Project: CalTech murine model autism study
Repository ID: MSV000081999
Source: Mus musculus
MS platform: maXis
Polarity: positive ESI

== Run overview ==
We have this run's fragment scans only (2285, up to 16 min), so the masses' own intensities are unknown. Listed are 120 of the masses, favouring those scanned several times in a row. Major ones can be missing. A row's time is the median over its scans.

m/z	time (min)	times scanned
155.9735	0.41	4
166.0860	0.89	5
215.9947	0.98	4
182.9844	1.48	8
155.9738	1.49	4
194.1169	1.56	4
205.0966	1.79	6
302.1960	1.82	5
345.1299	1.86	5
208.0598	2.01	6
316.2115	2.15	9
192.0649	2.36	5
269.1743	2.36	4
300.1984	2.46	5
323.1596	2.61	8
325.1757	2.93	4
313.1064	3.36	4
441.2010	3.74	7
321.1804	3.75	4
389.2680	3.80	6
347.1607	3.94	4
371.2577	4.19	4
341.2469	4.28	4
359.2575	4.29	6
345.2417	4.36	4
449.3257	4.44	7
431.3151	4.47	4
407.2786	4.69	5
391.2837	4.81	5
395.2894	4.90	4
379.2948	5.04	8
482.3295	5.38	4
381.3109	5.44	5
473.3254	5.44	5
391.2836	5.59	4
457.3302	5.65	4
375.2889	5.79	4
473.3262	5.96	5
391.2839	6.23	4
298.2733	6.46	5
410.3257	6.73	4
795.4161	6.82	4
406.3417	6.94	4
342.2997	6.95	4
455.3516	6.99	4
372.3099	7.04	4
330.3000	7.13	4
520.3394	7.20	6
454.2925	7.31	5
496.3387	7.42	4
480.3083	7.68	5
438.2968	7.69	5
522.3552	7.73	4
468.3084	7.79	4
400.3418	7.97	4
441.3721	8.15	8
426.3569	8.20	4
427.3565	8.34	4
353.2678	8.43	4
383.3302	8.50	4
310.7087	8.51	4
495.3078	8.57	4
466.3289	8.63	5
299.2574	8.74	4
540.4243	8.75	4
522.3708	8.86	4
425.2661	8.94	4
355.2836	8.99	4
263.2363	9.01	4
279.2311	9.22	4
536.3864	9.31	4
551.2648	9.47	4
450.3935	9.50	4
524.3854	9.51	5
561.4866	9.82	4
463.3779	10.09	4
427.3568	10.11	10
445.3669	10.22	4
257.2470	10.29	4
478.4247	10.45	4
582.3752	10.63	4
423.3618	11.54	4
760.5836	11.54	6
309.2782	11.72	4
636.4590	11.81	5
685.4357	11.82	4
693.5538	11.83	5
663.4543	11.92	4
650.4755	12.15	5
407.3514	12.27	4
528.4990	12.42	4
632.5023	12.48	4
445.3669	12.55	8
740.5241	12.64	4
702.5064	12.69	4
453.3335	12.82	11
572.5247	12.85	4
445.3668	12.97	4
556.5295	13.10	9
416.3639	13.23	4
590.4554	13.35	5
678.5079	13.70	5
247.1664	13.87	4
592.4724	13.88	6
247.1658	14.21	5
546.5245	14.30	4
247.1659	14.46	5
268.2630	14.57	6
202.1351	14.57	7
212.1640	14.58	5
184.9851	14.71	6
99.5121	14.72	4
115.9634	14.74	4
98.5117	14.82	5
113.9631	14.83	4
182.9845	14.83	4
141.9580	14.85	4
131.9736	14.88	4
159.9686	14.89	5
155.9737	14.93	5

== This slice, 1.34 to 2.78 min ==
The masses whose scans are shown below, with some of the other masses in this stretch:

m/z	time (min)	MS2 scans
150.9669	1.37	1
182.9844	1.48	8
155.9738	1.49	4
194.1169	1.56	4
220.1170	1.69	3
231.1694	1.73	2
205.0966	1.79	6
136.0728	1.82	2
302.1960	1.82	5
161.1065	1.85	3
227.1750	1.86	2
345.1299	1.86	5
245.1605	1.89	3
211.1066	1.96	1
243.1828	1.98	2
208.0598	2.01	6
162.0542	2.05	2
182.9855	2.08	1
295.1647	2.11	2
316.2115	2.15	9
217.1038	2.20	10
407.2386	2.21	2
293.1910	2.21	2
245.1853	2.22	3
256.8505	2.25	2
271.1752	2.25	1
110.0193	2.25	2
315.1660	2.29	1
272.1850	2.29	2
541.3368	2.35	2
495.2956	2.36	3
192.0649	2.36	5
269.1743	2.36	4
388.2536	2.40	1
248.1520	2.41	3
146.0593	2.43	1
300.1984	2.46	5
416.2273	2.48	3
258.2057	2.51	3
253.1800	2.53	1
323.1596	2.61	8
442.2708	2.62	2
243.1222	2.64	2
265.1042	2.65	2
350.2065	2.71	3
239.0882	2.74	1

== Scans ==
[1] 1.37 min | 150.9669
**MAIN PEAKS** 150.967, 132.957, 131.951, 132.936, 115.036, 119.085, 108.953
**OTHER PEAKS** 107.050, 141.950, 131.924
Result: Likely inorganic or metal-containing ion. (p = 0.65)

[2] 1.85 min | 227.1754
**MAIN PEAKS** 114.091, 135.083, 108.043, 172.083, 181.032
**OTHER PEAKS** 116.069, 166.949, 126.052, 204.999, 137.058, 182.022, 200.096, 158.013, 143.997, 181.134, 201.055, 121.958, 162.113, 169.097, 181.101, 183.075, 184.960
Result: Best ion formula, uncertain: C12H23N2O2+. This scan alone may not settle the call. (p = 0.72).
Assigned peaks: m/z 181.134 C10H17N2O+ loss of C2H6O; m/z 169.097 C8H13N2O2+ loss of C4H10; m/z 116.069 C5H10NO2+ loss of C7H13N; m/z 114.091 C6H12NO+ loss of C6H11NO; m/z 108.043 C6H6NO+

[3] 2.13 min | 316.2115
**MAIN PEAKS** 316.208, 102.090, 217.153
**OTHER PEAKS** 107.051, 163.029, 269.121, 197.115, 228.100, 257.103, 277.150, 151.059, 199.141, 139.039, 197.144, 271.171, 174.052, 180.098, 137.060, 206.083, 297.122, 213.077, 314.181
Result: Best ion formula, uncertain: C16H30NO5+. This scan alone may not settle the call.

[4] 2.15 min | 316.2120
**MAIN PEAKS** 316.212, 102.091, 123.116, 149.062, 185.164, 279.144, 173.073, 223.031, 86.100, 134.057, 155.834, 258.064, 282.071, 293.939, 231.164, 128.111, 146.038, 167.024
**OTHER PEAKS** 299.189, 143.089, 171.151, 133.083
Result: Fragments with one fitting formula: 123.116 C9H15+, 102.091 C5H12NO+.

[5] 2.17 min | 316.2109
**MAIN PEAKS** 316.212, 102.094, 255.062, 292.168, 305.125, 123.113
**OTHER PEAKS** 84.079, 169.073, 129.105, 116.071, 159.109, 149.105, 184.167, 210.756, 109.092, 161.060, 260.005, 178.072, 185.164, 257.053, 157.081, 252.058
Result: Best ion formula, uncertain: C16H30NO5+. This scan alone may not settle the call.

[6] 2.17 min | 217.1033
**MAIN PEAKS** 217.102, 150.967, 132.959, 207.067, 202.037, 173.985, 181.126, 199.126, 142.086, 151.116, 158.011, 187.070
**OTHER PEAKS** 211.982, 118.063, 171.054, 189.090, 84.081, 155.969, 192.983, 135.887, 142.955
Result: Losses from the precursor: HCl to 181.126.

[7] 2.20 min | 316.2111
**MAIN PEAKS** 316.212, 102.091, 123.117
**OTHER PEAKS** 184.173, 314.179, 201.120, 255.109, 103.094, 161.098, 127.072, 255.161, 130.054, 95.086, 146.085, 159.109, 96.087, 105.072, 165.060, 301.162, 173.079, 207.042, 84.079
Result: Likely formula C16H29NO5 ([M+H]+, ion C16H30NO5+). (p = 0.79).
Assigned peaks: m/z 316.212 precursor; m/z 173.079 C8H13O4+ loss of C8H17NO; m/z 123.117 C9H15+ loss of C7H15NO5; m/z 102.091 C5H12NO+

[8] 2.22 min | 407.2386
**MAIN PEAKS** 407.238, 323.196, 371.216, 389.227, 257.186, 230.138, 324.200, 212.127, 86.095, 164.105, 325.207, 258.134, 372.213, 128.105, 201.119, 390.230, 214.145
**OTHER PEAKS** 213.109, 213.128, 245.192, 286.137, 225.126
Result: Best ion formula, uncertain: C18H35N2O8+. This scan alone may not settle the call.

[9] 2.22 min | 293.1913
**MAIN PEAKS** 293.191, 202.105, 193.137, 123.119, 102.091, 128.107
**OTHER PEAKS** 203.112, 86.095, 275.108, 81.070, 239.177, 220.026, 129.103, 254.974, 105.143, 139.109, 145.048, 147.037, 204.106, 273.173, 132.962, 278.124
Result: Fragments with one fitting formula: 81.070 C6H9+.

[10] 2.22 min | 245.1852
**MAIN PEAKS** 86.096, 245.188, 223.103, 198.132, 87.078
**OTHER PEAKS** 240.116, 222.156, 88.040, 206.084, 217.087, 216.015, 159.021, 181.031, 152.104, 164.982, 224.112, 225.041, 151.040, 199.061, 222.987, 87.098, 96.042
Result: Likely formula C12H24N2O3 ([M+H]+, ion C12H25N2O3+). (p = 0.90).
Possible structures for C12H24N2O3 [M+H]+ (probability): Leucylleucine, CC(C)CC(N)C(=O)NC(CC(C)C)C(=O)O (0.09); H-Leu-Ile-OH, CCC(C)C(NC(=O)C(N)CC(C)C)C(=O)O (0.05); none of these (0.86)
Assigned peaks: m/z 86.096 C5H12N+ loss of C7H13NO3

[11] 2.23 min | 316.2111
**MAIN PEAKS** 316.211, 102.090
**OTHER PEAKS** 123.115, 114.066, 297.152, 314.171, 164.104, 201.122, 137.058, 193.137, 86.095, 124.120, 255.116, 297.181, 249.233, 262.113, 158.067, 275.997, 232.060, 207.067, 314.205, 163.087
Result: Best ion formula, uncertain: C16H30NO5+.

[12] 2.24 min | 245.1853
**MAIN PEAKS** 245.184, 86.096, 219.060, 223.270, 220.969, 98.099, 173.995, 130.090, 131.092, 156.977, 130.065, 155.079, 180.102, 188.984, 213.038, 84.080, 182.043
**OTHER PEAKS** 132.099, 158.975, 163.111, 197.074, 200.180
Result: Best ion formula, uncertain: C12H25N2O3+.

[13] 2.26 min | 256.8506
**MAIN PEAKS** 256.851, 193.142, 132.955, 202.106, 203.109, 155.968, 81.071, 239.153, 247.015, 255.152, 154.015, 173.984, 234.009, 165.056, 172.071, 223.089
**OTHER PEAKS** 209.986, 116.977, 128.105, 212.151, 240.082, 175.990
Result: Unknown.

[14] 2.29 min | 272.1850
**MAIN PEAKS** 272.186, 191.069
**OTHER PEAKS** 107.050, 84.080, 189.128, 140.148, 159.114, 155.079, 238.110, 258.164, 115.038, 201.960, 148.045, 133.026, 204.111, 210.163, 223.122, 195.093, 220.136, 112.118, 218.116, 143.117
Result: Fragments with one fitting formula: 84.080 C5H10N+. Often a marker: 84.080 (lysine or pipecolate immonium); isomers are possible.

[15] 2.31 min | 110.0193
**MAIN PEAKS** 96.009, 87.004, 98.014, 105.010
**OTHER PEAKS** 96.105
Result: Likely inorganic or metal-containing ion. This scan alone may not settle the call. (p = 0.90)

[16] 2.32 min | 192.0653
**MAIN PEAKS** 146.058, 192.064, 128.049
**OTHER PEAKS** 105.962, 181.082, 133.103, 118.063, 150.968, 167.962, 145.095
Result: Composition C10H10NO3+; not identified further. This scan alone may not settle the call.

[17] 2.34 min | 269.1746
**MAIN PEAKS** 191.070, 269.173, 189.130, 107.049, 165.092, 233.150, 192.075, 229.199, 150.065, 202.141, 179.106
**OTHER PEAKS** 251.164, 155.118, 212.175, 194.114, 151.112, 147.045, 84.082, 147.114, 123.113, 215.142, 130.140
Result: Composition C15H25O4+; not identified further. This scan alone may not settle the call. Much of the strong signal is not assigned to this ion.

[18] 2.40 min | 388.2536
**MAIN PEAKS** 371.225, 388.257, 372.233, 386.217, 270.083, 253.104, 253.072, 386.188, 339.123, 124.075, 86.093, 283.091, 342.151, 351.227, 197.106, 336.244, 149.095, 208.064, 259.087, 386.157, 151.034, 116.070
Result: Losses from the precursor: NH3 to 371.225. Fragments with one fitting formula: 124.075 C7H10NO+, 116.070 C5H10NO2+.

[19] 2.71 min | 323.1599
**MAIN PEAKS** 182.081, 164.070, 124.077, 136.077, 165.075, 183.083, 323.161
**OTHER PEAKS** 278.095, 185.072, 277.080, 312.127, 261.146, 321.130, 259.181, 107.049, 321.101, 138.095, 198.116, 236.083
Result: Likely formula C16H22N2O5 ([M+H]+, ion C16H23N2O5+). This scan alone may not settle the call. (p = 0.72).
Assigned peaks: m/z 323.161 precursor; m/z 182.081 C9H12NO3+ loss of C7H11NO2; m/z 164.070 C9H10NO2+ loss of C7H13NO3; m/z 107.049 C7H7O+

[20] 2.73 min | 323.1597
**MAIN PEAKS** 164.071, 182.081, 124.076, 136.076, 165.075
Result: Likely formula C16H22N2O5 ([M+H]+, ion C16H23N2O5+). This scan alone may not settle the call. (p = 0.74).
Assigned peaks: m/z 182.081 C9H12NO3+ loss of C7H11NO2; m/z 136.076 C8H10NO+ loss of C8H13NO4; m/z 124.076 C7H10NO+ loss of C9H13NO4

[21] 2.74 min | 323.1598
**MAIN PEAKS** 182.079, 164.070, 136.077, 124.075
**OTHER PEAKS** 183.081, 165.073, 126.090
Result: Best ion formula, uncertain: C16H23N2O5+. (p = 0.51).
Assigned peaks: m/z 182.079 C9H12NO3+ loss of C7H11NO2; m/z 164.070 C9H10NO2+ loss of C7H13NO3; m/z 126.090 C7H12NO+ loss of C9H11NO4; m/z 124.075 C7H10NO+ loss of C9H13NO4

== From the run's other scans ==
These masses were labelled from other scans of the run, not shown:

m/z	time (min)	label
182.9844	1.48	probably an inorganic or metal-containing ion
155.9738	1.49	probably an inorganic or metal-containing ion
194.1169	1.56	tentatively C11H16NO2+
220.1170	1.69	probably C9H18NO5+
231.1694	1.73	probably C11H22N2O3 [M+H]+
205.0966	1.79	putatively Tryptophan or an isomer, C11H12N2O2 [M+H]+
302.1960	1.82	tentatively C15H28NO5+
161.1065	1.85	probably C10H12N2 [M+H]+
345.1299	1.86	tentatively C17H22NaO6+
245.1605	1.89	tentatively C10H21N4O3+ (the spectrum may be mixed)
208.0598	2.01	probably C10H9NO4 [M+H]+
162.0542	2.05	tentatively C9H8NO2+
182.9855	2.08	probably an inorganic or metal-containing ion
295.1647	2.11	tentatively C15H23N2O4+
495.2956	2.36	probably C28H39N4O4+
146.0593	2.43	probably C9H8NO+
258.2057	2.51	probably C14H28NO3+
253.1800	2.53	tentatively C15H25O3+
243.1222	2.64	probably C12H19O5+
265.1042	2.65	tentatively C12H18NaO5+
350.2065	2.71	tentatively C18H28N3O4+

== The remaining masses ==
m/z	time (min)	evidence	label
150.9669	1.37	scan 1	probably an inorganic or metal-containing ion
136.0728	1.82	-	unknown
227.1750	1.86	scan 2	tentatively C12H23N2O2+
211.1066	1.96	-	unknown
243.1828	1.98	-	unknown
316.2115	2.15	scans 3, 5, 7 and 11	probably C16H29NO5 [M+H]+
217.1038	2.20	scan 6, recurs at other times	unknown (perhaps background, or a peak's tail)
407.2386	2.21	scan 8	tentatively C18H35N2O8+
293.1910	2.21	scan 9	unknown
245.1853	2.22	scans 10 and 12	probably C12H24N2O3 [M+H]+
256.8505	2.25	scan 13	unknown
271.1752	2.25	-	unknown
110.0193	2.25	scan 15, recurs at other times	probably an inorganic or metal-containing ion (perhaps background, or a peak's tail)
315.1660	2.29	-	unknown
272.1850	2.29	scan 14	unknown
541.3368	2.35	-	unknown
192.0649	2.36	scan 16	probably C10H10NO3+
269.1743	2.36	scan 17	probably C15H25O4+ (the spectrum may be mixed)
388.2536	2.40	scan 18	unknown
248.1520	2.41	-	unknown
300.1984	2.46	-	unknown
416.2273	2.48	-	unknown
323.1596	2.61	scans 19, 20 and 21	probably C16H22N2O5 [M+H]+
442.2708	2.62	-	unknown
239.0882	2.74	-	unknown